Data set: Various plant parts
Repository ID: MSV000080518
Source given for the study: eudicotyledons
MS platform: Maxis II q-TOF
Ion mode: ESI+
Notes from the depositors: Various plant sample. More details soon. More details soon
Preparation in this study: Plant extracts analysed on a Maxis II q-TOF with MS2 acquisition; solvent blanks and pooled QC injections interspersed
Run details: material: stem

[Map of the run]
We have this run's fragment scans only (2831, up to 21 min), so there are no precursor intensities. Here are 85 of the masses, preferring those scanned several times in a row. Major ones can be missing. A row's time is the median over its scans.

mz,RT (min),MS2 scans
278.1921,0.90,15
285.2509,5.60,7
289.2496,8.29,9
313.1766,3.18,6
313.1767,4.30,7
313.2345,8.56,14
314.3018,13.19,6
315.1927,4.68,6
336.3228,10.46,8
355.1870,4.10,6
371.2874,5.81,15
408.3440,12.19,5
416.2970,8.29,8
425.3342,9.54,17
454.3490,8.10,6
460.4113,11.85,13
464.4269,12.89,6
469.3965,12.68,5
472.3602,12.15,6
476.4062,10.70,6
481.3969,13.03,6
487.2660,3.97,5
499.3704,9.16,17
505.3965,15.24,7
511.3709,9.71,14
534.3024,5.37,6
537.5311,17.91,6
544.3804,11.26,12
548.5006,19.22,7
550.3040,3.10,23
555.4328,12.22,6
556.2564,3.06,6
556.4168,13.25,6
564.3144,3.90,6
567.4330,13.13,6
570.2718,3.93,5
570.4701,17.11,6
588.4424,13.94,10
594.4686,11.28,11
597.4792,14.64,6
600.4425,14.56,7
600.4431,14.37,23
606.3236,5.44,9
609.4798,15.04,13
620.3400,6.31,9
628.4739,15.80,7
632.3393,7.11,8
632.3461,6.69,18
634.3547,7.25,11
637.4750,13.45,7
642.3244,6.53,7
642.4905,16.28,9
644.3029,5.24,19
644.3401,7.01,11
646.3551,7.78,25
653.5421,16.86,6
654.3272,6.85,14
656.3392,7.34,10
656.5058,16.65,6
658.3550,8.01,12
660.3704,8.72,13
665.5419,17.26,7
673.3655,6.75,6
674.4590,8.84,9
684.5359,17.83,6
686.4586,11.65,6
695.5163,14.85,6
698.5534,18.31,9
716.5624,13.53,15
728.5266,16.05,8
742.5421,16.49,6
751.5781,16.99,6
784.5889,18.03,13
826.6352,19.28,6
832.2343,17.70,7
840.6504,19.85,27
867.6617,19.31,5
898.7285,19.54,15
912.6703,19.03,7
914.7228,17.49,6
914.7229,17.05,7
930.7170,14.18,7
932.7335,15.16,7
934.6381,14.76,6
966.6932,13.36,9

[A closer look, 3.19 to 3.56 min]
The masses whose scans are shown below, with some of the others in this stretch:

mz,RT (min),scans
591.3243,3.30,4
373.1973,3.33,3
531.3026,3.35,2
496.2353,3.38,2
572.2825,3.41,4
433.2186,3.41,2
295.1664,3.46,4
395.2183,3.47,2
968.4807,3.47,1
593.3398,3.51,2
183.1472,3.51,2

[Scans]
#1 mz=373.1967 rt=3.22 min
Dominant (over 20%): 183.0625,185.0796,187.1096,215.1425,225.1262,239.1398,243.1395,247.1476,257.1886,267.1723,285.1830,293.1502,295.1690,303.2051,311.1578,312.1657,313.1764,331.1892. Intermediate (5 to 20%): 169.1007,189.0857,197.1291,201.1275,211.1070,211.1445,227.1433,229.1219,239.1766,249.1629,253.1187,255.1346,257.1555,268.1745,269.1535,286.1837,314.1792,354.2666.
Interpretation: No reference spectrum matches. Formula: undetermined. Losses from the precursor: C2H4O2 to 313.1764, C6H10O5 to 211.1445.

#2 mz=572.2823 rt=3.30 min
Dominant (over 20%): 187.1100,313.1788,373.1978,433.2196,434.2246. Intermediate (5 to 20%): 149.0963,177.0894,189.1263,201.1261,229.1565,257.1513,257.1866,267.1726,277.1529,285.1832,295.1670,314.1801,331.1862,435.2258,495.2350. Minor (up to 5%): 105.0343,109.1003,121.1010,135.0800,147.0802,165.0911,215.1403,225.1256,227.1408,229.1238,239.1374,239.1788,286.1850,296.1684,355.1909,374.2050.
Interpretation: C31H42NO9+; most likely C31H38O9 as [M+NH4]+. No structure assigned. (p = 0.99).
Peak assignments:
m/z 105.0343 C7H5O+
m/z 109.1003 C8H13+
m/z 147.0802 C10H11O+
m/z 149.0963 C10H13O+
m/z 177.0894 C11H13O2+
m/z 187.1100 C13H15O+
m/z 189.1263 C13H17O+
m/z 201.1261 C14H17O+
m/z 215.1403 C15H19O+
m/z 225.1256 C16H17O+
m/z 227.1408 C16H19O+
m/z 229.1238 C15H17O2+
m/z 229.1565 C16H21O+
m/z 257.1513 C17H21O2+
m/z 257.1866 C18H25O+
m/z 267.1726 C19H23O+
m/z 285.1832 C19H25O2+
m/z 295.1670 C20H23O2+
m/z 313.1788 C20H25O3+
m/z 331.1862 C20H27O4+
m/z 373.1978 C22H29O5+
m/z 433.2196 C24H33O7+
m/z 495.2350 C29H35O7+ loss of C2H7NO2

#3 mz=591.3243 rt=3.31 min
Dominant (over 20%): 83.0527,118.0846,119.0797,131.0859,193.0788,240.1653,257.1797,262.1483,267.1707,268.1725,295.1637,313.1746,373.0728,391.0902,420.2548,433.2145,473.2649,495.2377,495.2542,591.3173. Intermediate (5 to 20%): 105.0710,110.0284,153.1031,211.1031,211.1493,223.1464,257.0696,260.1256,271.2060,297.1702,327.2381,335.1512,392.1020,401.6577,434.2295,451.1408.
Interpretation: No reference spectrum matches. Formula: undetermined. Low-mass fragments fit 119.0797 C4H11N2O2+, 118.0846 C5H12NO2+.

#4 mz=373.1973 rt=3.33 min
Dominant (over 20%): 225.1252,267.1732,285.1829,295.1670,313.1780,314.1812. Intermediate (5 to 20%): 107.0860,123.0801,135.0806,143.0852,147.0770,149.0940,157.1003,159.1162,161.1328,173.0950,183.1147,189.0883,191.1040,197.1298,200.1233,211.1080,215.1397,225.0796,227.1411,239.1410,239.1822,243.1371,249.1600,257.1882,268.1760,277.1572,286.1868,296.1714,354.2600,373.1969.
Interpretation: Best ion formula, uncertain: C22H29O5+. May be an in-source fragment. (p = 0.57).
Peak assignments:
m/z 107.0860 C8H11+
m/z 123.0801 C8H11O+
m/z 135.0806 C9H11O+
m/z 143.0852 C11H11+
m/z 149.0940 C10H13O+
m/z 157.1003 C12H13+
m/z 159.1162 C12H15+
m/z 161.1328 C12H17+
m/z 173.0950 C12H13O+
m/z 183.1147 C14H15+
m/z 189.0883 C12H13O2+
m/z 197.1298 C15H17+
m/z 225.1252 C16H17O+
m/z 227.1411 C16H19O+
m/z 239.1410 C17H19O+
m/z 243.1371 C16H19O2+
m/z 257.1882 C18H25O+
m/z 267.1732 C19H23O+
m/z 277.1572 C20H21O+
m/z 285.1829 C19H25O2+ loss of C3H4O3
m/z 295.1670 C20H23O2+ loss of C2H6O3
m/z 313.1780 C20H25O3+ loss of C2H4O2
m/z 373.1969 precursor

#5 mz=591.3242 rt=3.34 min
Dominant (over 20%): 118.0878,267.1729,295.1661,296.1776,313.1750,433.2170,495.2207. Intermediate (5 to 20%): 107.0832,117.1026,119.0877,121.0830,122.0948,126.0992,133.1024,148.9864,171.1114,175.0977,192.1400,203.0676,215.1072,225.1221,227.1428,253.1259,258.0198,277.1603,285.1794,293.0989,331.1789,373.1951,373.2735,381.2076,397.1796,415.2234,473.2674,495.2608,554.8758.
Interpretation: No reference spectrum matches. Formula: undetermined. Low-mass fragments fit 118.0878 C5H12NO2+, 117.1026 C5H13N2O+.

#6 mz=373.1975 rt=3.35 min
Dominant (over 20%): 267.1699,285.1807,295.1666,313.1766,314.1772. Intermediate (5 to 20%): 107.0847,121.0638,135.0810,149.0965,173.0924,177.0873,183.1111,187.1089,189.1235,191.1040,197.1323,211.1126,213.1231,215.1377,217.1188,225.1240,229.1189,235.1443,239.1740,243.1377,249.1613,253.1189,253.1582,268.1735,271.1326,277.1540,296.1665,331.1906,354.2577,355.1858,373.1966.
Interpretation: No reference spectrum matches. Formula candidates: C17H29N2O7+ 0.65. If right, neutral C17H28N2O7, [M+H]+. Under C17H29N2O7+: assigned product ions: 355.1858 C17H27N2O6+, 313.1766 C15H25N2O5+, 296.1665 C12H26NO7+, 295.1666 C15H23N2O4+, 285.1807 C14H25N2O4+, 277.1540 C15H21N2O3+, 267.1699 C14H23N2O3+, 253.1189 C12H17N2O4+, 249.1613 C14H21N2O2+, 243.1377 C16H19O2+, 239.1740 C13H23N2O2+, 235.1443 C13H19N2O2+, 229.1189 C10H17N2O4+, 225.1240 C11H17N2O3+, 217.1188 C9H17N2O4+, 215.1377 C10H19N2O3+, 213.1231 C10H17N2O3+, 211.1126 C15H15O+, 197.1323 C15H17+, 189.1235 C8H17N2O3+, 187.1089 C8H15N2O3+, 183.1111 C9H15N2O2+, 177.0873 C6H13N2O4+, 173.0924 C7H13N2O3+, 149.0965 C10H13O+, 135.0810 C9H11O+, 121.0638 C8H9O+, 107.0847 C8H11+. Losses from the precursor: C2H4O2 to 313.1766.

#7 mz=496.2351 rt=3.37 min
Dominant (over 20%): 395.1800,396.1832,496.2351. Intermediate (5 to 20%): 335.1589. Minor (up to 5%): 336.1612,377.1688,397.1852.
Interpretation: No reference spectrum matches. Formula candidates: C21H38NO12+ 0.13.

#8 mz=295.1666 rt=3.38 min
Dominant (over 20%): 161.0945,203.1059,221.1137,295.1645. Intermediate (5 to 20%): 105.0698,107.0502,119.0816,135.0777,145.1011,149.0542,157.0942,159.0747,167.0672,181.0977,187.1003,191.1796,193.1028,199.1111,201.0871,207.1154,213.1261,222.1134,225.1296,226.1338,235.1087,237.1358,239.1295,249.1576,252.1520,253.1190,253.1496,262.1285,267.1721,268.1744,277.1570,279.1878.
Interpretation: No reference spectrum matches. Formula: undetermined. Losses from the precursor: H2O to 277.1570, CO to 267.1721, C3H6 to 253.1190.

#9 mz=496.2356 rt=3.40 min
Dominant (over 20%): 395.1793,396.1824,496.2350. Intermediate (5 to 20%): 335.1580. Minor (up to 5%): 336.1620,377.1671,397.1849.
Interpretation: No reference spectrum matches. Formula candidates: C21H38NO12+ 0.14.

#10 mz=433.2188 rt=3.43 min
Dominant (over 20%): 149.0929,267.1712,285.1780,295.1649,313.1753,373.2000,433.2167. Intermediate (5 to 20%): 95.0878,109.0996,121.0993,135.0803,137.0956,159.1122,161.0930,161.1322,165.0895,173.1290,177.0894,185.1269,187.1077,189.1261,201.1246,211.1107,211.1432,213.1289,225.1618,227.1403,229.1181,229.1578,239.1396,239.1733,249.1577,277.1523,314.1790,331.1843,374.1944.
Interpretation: Best ion formula, uncertain: C24H33O7+. May be an in-source fragment. Some main peaks are unassigned, so the spectrum may be mixed.

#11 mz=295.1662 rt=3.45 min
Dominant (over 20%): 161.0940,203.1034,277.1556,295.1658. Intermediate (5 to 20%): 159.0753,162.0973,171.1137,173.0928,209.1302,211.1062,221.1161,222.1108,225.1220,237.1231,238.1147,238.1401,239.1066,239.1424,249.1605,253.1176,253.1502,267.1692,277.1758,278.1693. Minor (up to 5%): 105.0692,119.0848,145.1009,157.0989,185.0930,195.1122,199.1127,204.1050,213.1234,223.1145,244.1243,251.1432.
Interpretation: Best ion formula, uncertain: C20H23O2+. May be an in-source fragment.

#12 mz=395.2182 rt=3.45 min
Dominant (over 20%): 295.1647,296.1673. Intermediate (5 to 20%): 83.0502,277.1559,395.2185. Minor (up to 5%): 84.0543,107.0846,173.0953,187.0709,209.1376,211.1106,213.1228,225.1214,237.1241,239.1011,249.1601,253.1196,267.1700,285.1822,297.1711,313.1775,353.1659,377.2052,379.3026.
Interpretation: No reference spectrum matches. Formula candidates: C20H31N2O6+ 0.58. If right, neutral C20H30N2O6, [M+H]+. Under C20H31N2O6+: peaks explained: 295.1647 C15H23N2O4+, 277.1559 C15H21N2O3+, 267.1700 C14H23N2O3+, 83.0502 C5H7O+.

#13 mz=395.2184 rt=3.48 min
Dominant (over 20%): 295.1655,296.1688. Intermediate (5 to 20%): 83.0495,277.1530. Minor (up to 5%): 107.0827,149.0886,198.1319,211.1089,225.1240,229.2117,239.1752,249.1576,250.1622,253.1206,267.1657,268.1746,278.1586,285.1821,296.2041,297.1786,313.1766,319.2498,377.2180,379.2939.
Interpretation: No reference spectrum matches. Formula: undetermined.

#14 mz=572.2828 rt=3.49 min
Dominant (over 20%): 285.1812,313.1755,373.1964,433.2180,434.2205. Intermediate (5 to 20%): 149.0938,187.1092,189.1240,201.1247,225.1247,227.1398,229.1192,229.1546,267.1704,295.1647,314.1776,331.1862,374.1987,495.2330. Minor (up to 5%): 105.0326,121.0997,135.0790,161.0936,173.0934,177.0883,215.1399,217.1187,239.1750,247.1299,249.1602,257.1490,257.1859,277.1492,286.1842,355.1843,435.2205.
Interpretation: C31H42NO9+; most likely C31H38O9 as [M+NH4]+. No structure assigned. (p = 0.99).
Peak assignments:
m/z 105.0326 C7H5O+
m/z 121.0997 C9H13+
m/z 187.1092 C13H15O+
m/z 201.1247 C14H17O+
m/z 225.1247 C16H17O+
m/z 229.1192 C15H17O2+
m/z 285.1812 C19H25O2+
m/z 313.1755 C20H25O3+
m/z 331.1862 C20H27O4+
m/z 373.1964 C22H29O5+
m/z 433.2180 C24H33O7+
m/z 495.2330 C29H35O7+ loss of C2H7NO2

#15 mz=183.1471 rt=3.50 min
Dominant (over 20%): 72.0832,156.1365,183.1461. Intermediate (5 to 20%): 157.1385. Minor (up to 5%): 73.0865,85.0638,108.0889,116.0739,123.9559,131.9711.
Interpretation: C10H19N2O+; most likely C10H18N2O as [M+H]+. No structure assigned. (p = 0.99).
Peak assignments:
m/z 156.1365 C9H18NO+ loss of HCN
Possible structures (probability):
N-(1-cyano-2-methylpropyl)-3-methylbutanamide, CC(C)CC(=O)NC(C#N)C(C)C as [M+H]+: 8%
Valrocemide, CCCC(CCC)C(=O)NCC(N)=O as [M+H-H2O]+: 4%
N-(1-cyano-2-methylpropyl)-2,2-dimethylpropanamide, CC(C)C(C#N)NC(=O)C(C)(C)C as [M+H]+: 4%
other: 84%

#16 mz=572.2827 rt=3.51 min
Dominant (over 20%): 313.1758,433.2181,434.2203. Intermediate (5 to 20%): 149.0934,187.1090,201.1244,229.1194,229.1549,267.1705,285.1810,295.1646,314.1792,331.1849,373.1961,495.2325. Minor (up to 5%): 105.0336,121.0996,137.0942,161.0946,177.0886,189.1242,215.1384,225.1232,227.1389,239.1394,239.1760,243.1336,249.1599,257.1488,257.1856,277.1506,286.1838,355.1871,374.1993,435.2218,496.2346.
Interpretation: C31H42NO9+; most likely C31H38O9 as [M+NH4]+. No structure assigned. (p = 0.99).
Peak assignments:
m/z 229.1194 C15H17O2+
m/z 285.1810 C19H25O2+
m/z 313.1758 C20H25O3+
m/z 373.1961 C22H29O5+
m/z 433.2181 C24H33O7+
m/z 495.2325 C29H35O7+ loss of C2H7NO2

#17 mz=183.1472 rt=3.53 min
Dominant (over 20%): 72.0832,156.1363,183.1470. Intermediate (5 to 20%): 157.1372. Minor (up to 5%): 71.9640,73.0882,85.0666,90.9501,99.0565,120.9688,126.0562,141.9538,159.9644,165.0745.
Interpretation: C10H19N2O+; most likely C10H18N2O as [M+H]+. No structure assigned. (p = 0.99).
Peak assignments:
m/z 156.1363 C9H18NO+ loss of HCN
m/z 183.1470 precursor
Possible structures (probability):
N-(1-cyano-2-methylpropyl)-3-methylbutanamide, CC(C)CC(=O)NC(C#N)C(C)C as [M+H]+: 8%
Valrocemide, CCCC(CCC)C(=O)NCC(N)=O as [M+H-H2O]+: 4%
N-(1-cyano-2-methylpropyl)-2,2-dimethylpropanamide, CC(C)C(C#N)NC(=O)C(C)(C)C as [M+H]+: 4%
other: 84%

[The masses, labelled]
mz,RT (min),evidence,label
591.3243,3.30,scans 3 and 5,unlabelled
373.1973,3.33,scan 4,tentatively C22H29O5+
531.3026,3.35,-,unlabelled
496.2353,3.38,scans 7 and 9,unlabelled
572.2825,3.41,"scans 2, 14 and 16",probably C31H38O9 [M+NH4]+
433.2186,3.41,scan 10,tentatively C24H33O7+ (the spectrum may be mixed)
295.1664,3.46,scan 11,tentatively C20H23O2+
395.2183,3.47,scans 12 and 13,unlabelled
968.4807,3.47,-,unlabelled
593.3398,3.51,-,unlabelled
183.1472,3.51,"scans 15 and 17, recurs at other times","probably C10H18N2O [M+H]+ (perhaps background, or a peak's tail)"